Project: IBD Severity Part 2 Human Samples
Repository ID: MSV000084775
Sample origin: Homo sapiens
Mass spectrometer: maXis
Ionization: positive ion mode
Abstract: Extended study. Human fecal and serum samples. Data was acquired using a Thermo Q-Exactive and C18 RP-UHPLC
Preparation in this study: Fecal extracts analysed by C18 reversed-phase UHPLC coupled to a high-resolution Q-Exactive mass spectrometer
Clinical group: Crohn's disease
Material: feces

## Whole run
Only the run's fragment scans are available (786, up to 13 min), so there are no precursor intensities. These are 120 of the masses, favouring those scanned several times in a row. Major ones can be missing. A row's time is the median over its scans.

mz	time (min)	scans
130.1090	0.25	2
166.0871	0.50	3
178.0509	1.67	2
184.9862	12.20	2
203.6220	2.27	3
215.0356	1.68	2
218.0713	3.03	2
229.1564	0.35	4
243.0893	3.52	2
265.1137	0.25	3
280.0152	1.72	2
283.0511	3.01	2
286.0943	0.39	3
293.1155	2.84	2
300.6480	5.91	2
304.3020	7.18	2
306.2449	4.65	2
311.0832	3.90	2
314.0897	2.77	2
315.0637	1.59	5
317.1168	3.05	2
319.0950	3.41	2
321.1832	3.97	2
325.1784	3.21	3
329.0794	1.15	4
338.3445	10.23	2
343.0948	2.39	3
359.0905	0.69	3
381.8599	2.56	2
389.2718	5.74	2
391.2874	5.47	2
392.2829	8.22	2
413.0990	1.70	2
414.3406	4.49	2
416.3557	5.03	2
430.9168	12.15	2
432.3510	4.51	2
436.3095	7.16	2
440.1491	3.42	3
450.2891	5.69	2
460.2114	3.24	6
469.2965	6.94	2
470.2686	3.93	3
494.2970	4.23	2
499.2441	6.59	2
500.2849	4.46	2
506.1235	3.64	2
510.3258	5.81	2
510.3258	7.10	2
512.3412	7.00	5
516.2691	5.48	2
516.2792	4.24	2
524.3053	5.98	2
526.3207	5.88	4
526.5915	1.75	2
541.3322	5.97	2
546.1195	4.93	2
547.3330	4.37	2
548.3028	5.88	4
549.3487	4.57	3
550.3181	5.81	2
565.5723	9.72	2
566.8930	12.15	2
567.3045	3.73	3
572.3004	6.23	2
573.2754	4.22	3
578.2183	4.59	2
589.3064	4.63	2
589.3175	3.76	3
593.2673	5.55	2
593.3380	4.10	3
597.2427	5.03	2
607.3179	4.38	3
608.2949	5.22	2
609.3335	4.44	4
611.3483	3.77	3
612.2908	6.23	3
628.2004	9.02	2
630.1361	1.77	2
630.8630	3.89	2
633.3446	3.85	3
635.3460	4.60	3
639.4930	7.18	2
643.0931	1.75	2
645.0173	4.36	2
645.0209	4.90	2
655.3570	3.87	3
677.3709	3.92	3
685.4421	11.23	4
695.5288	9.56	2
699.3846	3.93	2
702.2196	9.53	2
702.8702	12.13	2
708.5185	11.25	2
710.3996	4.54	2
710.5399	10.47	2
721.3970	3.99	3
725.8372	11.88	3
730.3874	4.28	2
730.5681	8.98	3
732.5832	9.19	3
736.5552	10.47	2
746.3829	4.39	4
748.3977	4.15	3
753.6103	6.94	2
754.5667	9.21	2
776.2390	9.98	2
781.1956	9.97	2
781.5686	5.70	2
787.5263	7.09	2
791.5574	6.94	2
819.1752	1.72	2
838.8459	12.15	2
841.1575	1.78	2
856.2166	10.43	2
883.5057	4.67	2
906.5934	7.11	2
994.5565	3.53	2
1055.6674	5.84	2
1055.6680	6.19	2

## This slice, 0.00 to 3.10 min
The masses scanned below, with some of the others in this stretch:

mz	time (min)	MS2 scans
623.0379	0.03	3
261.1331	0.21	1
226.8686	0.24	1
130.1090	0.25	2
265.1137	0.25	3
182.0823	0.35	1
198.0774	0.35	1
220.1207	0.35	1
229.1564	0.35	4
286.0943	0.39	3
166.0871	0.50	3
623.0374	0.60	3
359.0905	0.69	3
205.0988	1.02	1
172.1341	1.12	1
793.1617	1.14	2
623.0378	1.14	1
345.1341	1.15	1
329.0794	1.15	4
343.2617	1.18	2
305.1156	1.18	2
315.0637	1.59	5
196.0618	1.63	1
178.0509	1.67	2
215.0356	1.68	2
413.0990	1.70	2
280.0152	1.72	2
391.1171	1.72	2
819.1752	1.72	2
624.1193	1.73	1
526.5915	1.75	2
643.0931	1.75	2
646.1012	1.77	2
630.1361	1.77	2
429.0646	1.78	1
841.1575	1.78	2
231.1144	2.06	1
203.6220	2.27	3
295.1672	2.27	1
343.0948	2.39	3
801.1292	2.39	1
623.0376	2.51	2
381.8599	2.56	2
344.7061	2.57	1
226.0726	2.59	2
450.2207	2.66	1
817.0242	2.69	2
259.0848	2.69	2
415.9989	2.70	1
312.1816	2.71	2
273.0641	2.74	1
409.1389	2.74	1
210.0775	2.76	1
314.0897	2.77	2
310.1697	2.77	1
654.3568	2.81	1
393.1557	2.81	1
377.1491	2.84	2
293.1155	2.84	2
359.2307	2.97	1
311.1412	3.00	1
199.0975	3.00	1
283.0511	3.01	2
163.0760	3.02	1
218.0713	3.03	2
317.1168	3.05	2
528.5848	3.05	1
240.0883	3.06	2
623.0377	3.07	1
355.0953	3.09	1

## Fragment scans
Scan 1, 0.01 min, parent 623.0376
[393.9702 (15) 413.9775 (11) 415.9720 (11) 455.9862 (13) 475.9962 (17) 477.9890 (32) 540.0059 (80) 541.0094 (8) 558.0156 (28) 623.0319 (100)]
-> Likely inorganic or metal-containing ion. A better scan would help confirm this.

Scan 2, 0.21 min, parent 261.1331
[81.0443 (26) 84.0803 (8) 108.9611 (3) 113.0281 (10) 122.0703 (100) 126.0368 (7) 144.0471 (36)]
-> By mass alone: 122.0703 C6H8N3+, 84.0803 C5H10N+, 81.0443 C4H5N2+. Formula: undetermined. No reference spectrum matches.

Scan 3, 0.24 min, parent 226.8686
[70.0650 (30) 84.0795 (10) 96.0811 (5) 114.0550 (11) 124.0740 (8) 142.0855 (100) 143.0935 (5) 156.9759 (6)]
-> Formula: undetermined. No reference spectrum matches.

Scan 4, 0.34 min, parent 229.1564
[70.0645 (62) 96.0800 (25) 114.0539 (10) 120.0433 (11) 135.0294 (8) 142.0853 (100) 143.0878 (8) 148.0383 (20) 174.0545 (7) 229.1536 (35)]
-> Tentatively Tmap, CC(C(=O)N1CCCC1C(=O)[O-])[N+](C)(C)C (C11H21N2O3, [M]+).
Peaks:
- 70.0645 C4H8N+
- 96.0800 C6H10N+
- 114.0539 C5H8NO2+
- 120.0433 C7H6NO+
- 142.0853 C7H12NO2+ (C4H9NO lost)
- 229.1536 C11H21N2O3+ precursor
Structure candidates for C11H20N2O3 [M]+, most likely first:
- Tmap, CC(C(=O)N1CCCC1C(=O)[O-])[N+](C)(C)C: 0.56
- other: 0.44

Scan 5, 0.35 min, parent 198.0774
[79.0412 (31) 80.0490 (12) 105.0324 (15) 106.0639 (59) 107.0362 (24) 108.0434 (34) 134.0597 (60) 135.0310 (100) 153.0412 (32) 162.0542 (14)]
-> Tentatively 2-hydroxy-5-(2-hydroxyethylamino)benzoic acid, O=C(O)c1cc(NCCO)ccc1O (C9H11NO4, [M+H]+). Class: Benzene and substituted derivatives.
Peaks:
- 79.0412 C5H5N+•
- 80.0490 C5H6N+
- 105.0324 C7H5O+ (C2H7NO3 lost)
- 106.0639 C7H8N+ (C2H4O4 lost)
- 107.0362 C6H5NO+•
- 108.0434 C6H6NO+ (C3H6O3 lost)
- 134.0597 C8H8NO+ (CH2O2 + H2O lost)
- 135.0310 C7H5NO2+•
- 153.0412 C7H7NO3+•
- 162.0542 C9H8NO2+ (2 H2O lost)
Structure candidates for C9H11NO4 [M+H]+, most likely first:
- 2-hydroxy-5-(2-hydroxyethylamino)benzoic acid, O=C(O)c1cc(NCCO)ccc1O: 0.68
- other: 0.32

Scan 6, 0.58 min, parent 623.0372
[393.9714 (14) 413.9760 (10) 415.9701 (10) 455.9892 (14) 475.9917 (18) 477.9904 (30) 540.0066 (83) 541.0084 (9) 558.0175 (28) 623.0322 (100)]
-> Likely inorganic or metal-containing ion. A better scan would help confirm this.

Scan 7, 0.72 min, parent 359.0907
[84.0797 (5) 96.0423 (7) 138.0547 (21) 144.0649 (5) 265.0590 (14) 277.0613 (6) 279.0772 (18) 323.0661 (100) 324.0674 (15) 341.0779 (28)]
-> Precursor loses 2 H2O to 323.0661. By mass alone: 144.0649 C6H10NO3+, 138.0547 C7H8NO2+, 84.0797 C5H10N+. Formula: undetermined. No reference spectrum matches.

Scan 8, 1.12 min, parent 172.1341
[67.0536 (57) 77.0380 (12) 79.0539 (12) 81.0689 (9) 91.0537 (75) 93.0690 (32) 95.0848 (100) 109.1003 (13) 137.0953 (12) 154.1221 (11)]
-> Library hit: gabapentin; C9H17NO2; [M+H]+; NCC1(CC(=O)O)CCCCC1. Compound class: Organic acids and derivatives > Carboxylic acids and derivatives.
Peaks:
- 67.0536 C5H7+
- 77.0380 C6H5+
- 79.0539 C6H7+
- 81.0689 C6H9+ (C3H9NO2 lost)
- 91.0537 C7H7+
- 93.0690 C7H9+
- 95.0848 C7H11+ (C2H7NO2 lost)
- 109.1003 C8H13+ (CH5NO2 lost)
- 137.0953 C9H13O+ (H2O + NH3 lost)
- 154.1221 C9H16NO+ (H2O lost)

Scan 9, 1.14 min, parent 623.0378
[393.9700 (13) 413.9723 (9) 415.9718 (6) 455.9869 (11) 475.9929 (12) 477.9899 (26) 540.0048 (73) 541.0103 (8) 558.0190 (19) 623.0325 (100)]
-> Likely inorganic or metal-containing ion. A better scan would help confirm this.

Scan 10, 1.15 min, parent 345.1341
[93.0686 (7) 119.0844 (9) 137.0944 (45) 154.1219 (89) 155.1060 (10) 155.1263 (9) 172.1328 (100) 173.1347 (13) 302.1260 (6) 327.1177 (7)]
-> By mass alone: 172.1328 C9H18NO2+, 155.1060 C9H15O2+, 154.1219 C9H16NO+, 119.0844 C9H11+, 93.0686 C7H9+. Formula: undetermined. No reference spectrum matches.

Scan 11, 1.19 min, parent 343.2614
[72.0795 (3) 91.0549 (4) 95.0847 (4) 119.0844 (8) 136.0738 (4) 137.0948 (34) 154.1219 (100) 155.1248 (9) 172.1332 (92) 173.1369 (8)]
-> Elutes with scan 8, and the two masses fit one molecule, C9H17NO2, as [M+H]+ there and [2M+H]+ here. That would make the ion C18H35N2O4+.
Peaks:
- 95.0847 C7H11+
- 119.0844 C9H11+
- 137.0948 C9H13O+
- 154.1219 C9H16NO+

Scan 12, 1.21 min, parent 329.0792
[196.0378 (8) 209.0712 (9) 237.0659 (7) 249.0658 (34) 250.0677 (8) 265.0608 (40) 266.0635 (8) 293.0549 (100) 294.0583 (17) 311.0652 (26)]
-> Precursor loses H2O to 311.0652, 2 H2O to 293.0549. Formula: undetermined. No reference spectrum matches.

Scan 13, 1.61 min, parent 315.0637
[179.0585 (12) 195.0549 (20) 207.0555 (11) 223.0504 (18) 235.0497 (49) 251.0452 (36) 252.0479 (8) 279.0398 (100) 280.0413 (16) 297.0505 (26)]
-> Ion C15H11N2O6+, likely [M+H]+ of C15H10N2O6; structure open.

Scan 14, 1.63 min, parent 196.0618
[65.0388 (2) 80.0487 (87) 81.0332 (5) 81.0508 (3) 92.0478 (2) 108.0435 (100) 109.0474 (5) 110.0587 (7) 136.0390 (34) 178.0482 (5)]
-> Likely N-Acetyl Mesalazine, CC(=O)Nc1ccc(O)c(C(=O)O)c1 (C9H9NO4, [M+H]+). Class: Benzene and substituted derivatives.
Peaks:
- 80.0487 C5H6N+
- 81.0332 C5H5O+
- 108.0435 C6H6NO+ (C3H4O3 lost)
- 110.0587 C6H8NO+ (C3H2O3 lost)
- 136.0390 C7H6NO2+ (C2H4O2 lost)
- 178.0482 C9H8NO3+ (H2O lost)
Structure candidates for C9H9NO4 [M+H]+, most likely first:
- N-Acetyl Mesalazine, CC(=O)Nc1ccc(O)c(C(=O)O)c1: 0.83
- other: 0.17

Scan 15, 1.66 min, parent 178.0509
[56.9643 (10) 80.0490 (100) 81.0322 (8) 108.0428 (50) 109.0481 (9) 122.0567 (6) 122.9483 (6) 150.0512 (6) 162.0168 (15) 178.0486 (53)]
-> Comes out with scan 14, and together they fit one molecule, C9H9NO4, as [M+H]+ there and [M+H-H2O]+ here. That would make the ion C9H8NO3+.
Peaks:
- 80.0490 C5H6N+ (C4H2O3 lost)
- 81.0322 C5H5O+ (C4H3NO2 lost)
- 108.0428 C6H6NO+ (C3H2O2 lost)
- 178.0486 C9H8NO3+ precursor
Structure candidates, most likely first:
- N-Acetyl Mesalazine, CC(=O)Nc1ccc(O)c(C(=O)O)c1 as [M+H-H2O]+: 0.13
- 4-acetamidosalicylic acid, CC(=O)Nc1ccc(C(=O)O)c(O)c1 as [M+H-H2O]+: 0.05
- 4-(furan-2-ylmethylidene)-2-methyl-1,3-oxazol-5-one, CC1=NC(=Cc2ccco2)C(=O)O1 as [M+H]+: 0.03
- 4-(furan-3-ylmethylidene)-2-methyl-1,3-oxazol-5-one, CC1=NC(=Cc2ccoc2)C(=O)O1 as [M+H]+: 0.03
- other: 0.76

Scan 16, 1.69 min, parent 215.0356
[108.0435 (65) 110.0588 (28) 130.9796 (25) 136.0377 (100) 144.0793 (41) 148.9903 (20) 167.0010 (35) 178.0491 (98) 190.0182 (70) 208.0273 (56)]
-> Likely calcium adduct ion: CaC6H11N2O4+.

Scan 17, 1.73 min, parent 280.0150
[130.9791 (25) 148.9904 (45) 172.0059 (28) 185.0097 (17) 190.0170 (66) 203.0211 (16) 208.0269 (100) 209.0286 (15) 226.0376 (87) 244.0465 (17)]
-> Likely metal adduct ion.

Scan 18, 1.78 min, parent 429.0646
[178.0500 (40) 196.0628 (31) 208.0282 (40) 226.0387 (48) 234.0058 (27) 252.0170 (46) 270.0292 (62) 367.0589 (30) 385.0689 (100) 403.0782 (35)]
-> Precursor loses CO2 to 385.0689. Formula: undetermined. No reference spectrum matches.

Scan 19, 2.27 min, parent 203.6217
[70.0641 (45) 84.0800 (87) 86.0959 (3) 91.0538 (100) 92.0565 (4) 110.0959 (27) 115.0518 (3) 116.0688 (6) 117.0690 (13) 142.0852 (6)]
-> Formula: undetermined. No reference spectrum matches.

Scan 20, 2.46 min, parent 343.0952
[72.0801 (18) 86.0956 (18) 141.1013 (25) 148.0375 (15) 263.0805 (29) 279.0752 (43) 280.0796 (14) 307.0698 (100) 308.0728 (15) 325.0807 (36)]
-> Ion formula probably C17H15N2O6+.
Peaks:
- 148.0375 C8H6NO2+
- 263.0805 C16H11N2O2+ (CH4O4 lost)
- 279.0752 C16H11N2O3+ (CH2O2 + H2O lost)
- 307.0698 C17H11N2O4+ (2 H2O lost)
- 325.0807 C17H13N2O5+ (H2O lost)

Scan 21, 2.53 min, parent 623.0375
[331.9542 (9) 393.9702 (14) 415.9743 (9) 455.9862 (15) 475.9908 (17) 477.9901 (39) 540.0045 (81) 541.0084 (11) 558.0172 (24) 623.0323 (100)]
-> Likely inorganic or metal-containing ion. A better scan would help confirm this.

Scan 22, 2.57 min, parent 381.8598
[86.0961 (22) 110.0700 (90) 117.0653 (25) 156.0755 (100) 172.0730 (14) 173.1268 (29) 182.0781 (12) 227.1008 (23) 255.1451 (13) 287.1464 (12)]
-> By mass alone: 156.0755 C6H10N3O2+, 117.0653 C4H9N2O2+, 110.0700 C5H8N3+, 86.0961 C5H12N+. Formula: undetermined. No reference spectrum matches.

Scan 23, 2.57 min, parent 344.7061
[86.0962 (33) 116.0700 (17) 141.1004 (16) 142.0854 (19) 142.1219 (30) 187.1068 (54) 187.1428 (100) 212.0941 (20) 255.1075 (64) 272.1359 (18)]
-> By mass alone: 142.1219 C8H16NO+, 142.0854 C7H12NO2+, 116.0700 C5H10NO2+, 86.0962 C5H12N+. Formula: undetermined. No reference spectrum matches.

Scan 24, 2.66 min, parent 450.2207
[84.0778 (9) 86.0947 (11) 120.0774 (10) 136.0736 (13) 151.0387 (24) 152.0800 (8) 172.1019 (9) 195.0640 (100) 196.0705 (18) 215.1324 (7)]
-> Formula: undetermined. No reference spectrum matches.

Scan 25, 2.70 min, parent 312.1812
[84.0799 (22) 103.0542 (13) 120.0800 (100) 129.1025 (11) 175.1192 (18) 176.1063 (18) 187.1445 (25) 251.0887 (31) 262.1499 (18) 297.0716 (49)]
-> Ion formula probably C16H26NO5+. A better scan would help confirm this.
Peaks:
- 84.0799 C5H10N+
- 103.0542 C8H7+
- 120.0800 C8H10N+
- 176.1063 C11H14NO+

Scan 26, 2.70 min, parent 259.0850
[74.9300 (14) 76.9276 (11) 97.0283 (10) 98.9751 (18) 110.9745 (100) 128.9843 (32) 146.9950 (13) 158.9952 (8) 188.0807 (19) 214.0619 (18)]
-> By mass alone: 97.0283 C5H5O2+. Ranked ion formulas (unconfirmed): C11H16ClN2O3+ 0.19. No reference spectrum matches.

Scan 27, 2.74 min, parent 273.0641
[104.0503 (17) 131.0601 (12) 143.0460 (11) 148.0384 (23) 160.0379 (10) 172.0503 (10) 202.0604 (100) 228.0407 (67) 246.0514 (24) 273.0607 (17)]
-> By mass alone: 131.0601 C8H7N2+. Formula: undetermined. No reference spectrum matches.

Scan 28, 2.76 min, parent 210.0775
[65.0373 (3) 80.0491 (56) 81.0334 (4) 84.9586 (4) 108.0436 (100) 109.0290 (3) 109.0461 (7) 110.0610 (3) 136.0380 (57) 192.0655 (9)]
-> Tentatively 2-hydroxy-5-(propanoylamino)benzoic acid, CCC(=O)Nc1ccc(O)c(C(=O)O)c1 (C10H11NO4, [M+H]+). Class: Benzene and substituted derivatives.
Peaks:
- 80.0491 C5H6N+
- 108.0436 C6H6NO+
- 136.0380 C7H6NO2+ (C3H6O2 lost)
Structure candidates for C10H11NO4 [M+H]+, most likely first:
- 2-hydroxy-5-(propanoylamino)benzoic acid, CCC(=O)Nc1ccc(O)c(C(=O)O)c1: 0.62
- other: 0.38

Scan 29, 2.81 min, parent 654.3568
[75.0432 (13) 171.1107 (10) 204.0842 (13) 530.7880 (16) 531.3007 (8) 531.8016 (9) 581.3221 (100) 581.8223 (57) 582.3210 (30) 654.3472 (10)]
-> By mass alone: 75.0432 C3H7O2+. Formula: undetermined. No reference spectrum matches.

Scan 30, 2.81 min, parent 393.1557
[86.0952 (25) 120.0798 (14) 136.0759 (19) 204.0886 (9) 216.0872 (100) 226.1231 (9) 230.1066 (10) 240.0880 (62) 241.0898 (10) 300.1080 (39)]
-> Tentatively COC(=O)NC(C(=O)OC)C(O)Cc1c(C)nc2n(C)c3nc[nH]c3c(=O)n12 (C16H20N6O6, [M+H]+).
Peaks:
- 86.0952 C5H12N+
- 120.0798 C8H10N+
- 216.0872 C10H10N5O+
- 240.0880 C14H12N2O2+•
- 300.1080 C14H14N5O3+ (C2H7NO3 lost)
Structure candidates for C16H20N6O6 [M+H]+, most likely first:
- COC(=O)NC(C(=O)OC)C(O)Cc1c(C)nc2n(C)c3nc[nH]c3c(=O)n12: 0.51
- other: 0.49

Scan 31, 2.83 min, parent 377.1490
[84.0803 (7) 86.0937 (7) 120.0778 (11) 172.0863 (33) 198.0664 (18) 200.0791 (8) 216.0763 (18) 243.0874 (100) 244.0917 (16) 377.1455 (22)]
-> Likely Riboflavin, Cc1cc2nc3c(=O)[nH]c(=O)nc-3n(CC(O)C(O)C(O)CO)c2cc1C (C17H20N4O6, [M+H]+). Class: Pteridines and derivatives.
Peaks:
- 84.0803 C5H10N+
- 172.0863 C10H10N3+
- 198.0664 C13H10O2+•
- 216.0763 C11H10N3O2+
- 377.1455 C17H21N4O6+ precursor
Structure candidates for C17H20N4O6 [M+H]+, most likely first:
- Riboflavin, Cc1cc2nc3c(=O)[nH]c(=O)nc-3n(CC(O)C(O)C(O)CO)c2cc1C: 0.90
- other: 0.10

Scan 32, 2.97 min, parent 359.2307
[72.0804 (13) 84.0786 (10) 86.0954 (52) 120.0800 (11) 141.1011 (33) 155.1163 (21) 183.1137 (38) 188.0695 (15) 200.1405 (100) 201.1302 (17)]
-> Ion C16H31N4O5+, likely [M+H]+ of C16H30N4O5; structure open. A better scan would help confirm this.
Peaks:
- 72.0804 C4H10N+
- 86.0954 C5H12N+
- 120.0800 C8H10N+
- 141.1011 C7H13N2O+
- 155.1163 C8H15N2O+
- 188.0695 C11H10NO2+

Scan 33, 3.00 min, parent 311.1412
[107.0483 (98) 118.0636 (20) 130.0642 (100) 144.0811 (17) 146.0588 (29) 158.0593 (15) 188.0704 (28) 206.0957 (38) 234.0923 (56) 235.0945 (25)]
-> [M+H]+ of C18H18N2O3; a weak lead is O=C(O)C(Cc1c[nH]c2ccccc12)NCc1ccc(O)cc1 or something close to it.
Peaks:
- 107.0483 C7H7O+
- 118.0636 C8H8N+
- 130.0642 C9H8N+
- 146.0588 C9H8NO+
- 158.0593 C10H8NO+
- 188.0704 C11H10NO2+
- 206.0957 C15H12N+
Structure candidates for C18H18N2O3 [M+H]+, most likely first:
- O=C(O)C(Cc1c[nH]c2ccccc12)NCc1ccc(O)cc1: 0.28
- O=C(O)C(Cc1c[nH]c2ccccc12)NCc1ccccc1O: 0.04
- other: 0.68

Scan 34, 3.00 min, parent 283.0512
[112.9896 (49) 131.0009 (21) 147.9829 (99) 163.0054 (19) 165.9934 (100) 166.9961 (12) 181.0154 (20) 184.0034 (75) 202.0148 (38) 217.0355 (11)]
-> Likely calcium adduct ion: CaC12H11N4O2+.

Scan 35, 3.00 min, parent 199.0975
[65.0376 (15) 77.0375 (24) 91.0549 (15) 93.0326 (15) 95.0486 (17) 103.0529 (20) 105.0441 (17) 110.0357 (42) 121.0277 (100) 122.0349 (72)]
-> Formula C10H14O4, ion [M+H]+. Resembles Guaifenesin (COc1ccccc1OCC(O)CO) but not peak for peak; possibly an isomer. Class: Benzenoids > Phenol ethers.
Peaks:
- 65.0376 C5H5+
- 77.0375 C6H5+
- 93.0326 C6H5O+
- 95.0486 C6H7O+
- 103.0529 C8H7+
- 110.0357 C6H6O2+•
- 121.0277 C7H5O2+
- 122.0349 C7H6O2+•

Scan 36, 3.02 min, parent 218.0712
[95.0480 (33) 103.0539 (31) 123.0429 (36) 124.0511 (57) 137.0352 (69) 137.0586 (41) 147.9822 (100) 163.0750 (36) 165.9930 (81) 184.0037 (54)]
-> Likely calcium adduct ion: CaC7H16NO4+.

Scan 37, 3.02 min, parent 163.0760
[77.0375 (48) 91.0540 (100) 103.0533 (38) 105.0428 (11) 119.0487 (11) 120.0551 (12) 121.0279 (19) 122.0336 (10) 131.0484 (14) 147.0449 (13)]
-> Elutes with scan 35, and the two masses fit one molecule, C10H14O4, as [M+H]+ there and [M+H-2H2O]+ here. So this ion is probably C10H11O2+.
Peaks:
- 77.0375 C6H5+ (C4H6O2 lost)
- 91.0540 C7H7+ (C3H4O2 lost)
- 103.0533 C8H7+ (C2H4O2 lost)
- 119.0487 C8H7O+ (C2H4O lost)
- 121.0279 C7H5O2+ (C3H6 lost)
- 131.0484 C9H7O+ (CH4O lost)

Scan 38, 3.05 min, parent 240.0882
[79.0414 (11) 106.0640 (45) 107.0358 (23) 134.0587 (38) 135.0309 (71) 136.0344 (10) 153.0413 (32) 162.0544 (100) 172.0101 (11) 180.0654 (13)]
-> Ion C11H14NO5+, likely [M+H]+ of C11H13NO5; structure open. Class: Carboxylic acids and derivatives.
Peaks:
- 79.0414 C5H5N+•
- 106.0640 C7H8N+
- 107.0358 C6H5NO+•
- 134.0587 C8H8NO+
- 135.0309 C7H5NO2+•
- 153.0413 C7H7NO3+•
- 162.0544 C9H8NO2+ (C2H6O3 lost)
- 180.0654 C9H10NO3+ (C2H4O2 lost)

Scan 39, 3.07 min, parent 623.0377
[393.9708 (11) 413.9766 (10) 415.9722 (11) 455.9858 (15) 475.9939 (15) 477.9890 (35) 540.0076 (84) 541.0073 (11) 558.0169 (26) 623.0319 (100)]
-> Likely inorganic or metal-containing ion. A better scan would help confirm this.

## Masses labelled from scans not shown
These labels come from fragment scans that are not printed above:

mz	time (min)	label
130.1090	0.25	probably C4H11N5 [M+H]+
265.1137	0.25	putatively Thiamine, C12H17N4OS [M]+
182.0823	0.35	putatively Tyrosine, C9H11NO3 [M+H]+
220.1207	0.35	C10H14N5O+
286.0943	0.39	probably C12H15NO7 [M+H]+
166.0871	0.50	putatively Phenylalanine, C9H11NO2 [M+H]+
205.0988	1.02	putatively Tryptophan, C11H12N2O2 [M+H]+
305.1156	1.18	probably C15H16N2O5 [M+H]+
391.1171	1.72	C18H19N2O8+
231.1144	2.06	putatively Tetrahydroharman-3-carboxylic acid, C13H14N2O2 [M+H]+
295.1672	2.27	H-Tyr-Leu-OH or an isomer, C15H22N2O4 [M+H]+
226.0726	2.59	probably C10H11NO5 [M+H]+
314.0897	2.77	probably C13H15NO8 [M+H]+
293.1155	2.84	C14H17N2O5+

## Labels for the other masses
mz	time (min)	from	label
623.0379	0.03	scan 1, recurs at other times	probably an inorganic or metal-containing ion (perhaps background, or a peak's tail)
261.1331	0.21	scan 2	unknown
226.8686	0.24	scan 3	unknown
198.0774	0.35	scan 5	tentatively 2-hydroxy-5-(2-hydroxyethylamino)benzoic acid, C9H11NO4 [M+H]+
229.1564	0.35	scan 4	tentatively Tmap, C11H21N2O3 [M]+
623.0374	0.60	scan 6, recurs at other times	probably an inorganic or metal-containing ion (perhaps background, or a peak's tail)
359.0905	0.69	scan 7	unknown
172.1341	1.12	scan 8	putatively gabapentin, C9H17NO2 [M+H]+
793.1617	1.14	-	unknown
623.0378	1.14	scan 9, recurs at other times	probably an inorganic or metal-containing ion (perhaps background, or a peak's tail)
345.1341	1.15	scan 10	unknown
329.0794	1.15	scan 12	unknown
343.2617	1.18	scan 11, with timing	probably [2M+H]+ of the molecule that gives 172.1341 (putatively gabapentin)
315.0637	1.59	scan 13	probably C15H10N2O6 [M+H]+
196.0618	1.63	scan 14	likely N-Acetyl Mesalazine, C9H9NO4 [M+H]+
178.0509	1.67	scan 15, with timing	probably [M+H-H2O]+ of the molecule that gives 196.0618 (likely N-Acetyl Mesalazine)
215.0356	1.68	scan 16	probably a calcium adduct ion
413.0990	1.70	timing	probably [2M+Na]+ of the molecule that gives 196.0618 (likely N-Acetyl Mesalazine)
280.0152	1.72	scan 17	probably a metal adduct ion
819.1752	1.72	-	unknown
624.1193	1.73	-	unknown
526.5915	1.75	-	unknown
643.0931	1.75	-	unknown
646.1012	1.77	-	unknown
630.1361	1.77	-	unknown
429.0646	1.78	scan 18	unknown
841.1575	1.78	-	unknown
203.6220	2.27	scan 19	unknown
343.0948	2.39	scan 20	tentatively C17H15N2O6+
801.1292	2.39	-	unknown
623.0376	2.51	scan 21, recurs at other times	probably an inorganic or metal-containing ion (perhaps background, or a peak's tail)
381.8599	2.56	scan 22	unknown
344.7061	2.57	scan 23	unknown
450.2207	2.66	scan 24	unknown
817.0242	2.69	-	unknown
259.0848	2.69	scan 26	unknown
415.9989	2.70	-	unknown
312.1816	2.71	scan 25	tentatively C16H26NO5+
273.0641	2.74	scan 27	unknown
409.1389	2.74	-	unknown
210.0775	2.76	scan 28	tentatively 2-hydroxy-5-(propanoylamino)benzoic acid, C10H11NO4 [M+H]+
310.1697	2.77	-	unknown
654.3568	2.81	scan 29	unknown
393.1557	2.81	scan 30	tentatively COC(=O)NC(C(=O)OC)C(O)Cc1c(C)nc2n(C)c3nc[nH]c3c(=O)n12, C16H20N6O6 [M+H]+
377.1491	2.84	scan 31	likely Riboflavin, C17H20N4O6 [M+H]+
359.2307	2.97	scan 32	probably C16H30N4O5 [M+H]+
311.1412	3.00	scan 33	tentatively O=C(O)C(Cc1c[nH]c2ccccc12)NCc1ccc(O)cc1 or an isomer, C18H18N2O3 [M+H]+
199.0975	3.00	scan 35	tentatively Guaifenesin or an isomer, C10H14O4 [M+H]+
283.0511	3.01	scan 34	probably a calcium adduct ion
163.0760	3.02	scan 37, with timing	probably [M+H-2H2O]+ of the molecule that gives 199.0975 (tentatively Guaifenesin or an isomer)
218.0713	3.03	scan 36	probably a calcium adduct ion
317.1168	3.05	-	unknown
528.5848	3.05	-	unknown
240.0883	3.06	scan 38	probably C11H13NO5 [M+H]+
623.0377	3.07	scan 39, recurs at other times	probably an inorganic or metal-containing ion (perhaps background, or a peak's tail)
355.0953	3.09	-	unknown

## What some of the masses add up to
- At 1.12 min, 2 masses probably come from one molecule, putatively gabapentin (C9H17NO2): 172.1341 [M+H]+ and 343.2617 [2M+H]+.
- At 1.63 min, 3 masses probably come from one molecule, likely N-Acetyl Mesalazine (C9H9NO4): 196.0618 [M+H]+, 178.0509 [M+H-H2O]+ and 413.0990 [2M+Na]+.
- At 3.00 min, 2 masses probably come from one molecule, tentatively Guaifenesin or an isomer (C10H14O4): 199.0975 [M+H]+ and 163.0760 [M+H-2H2O]+.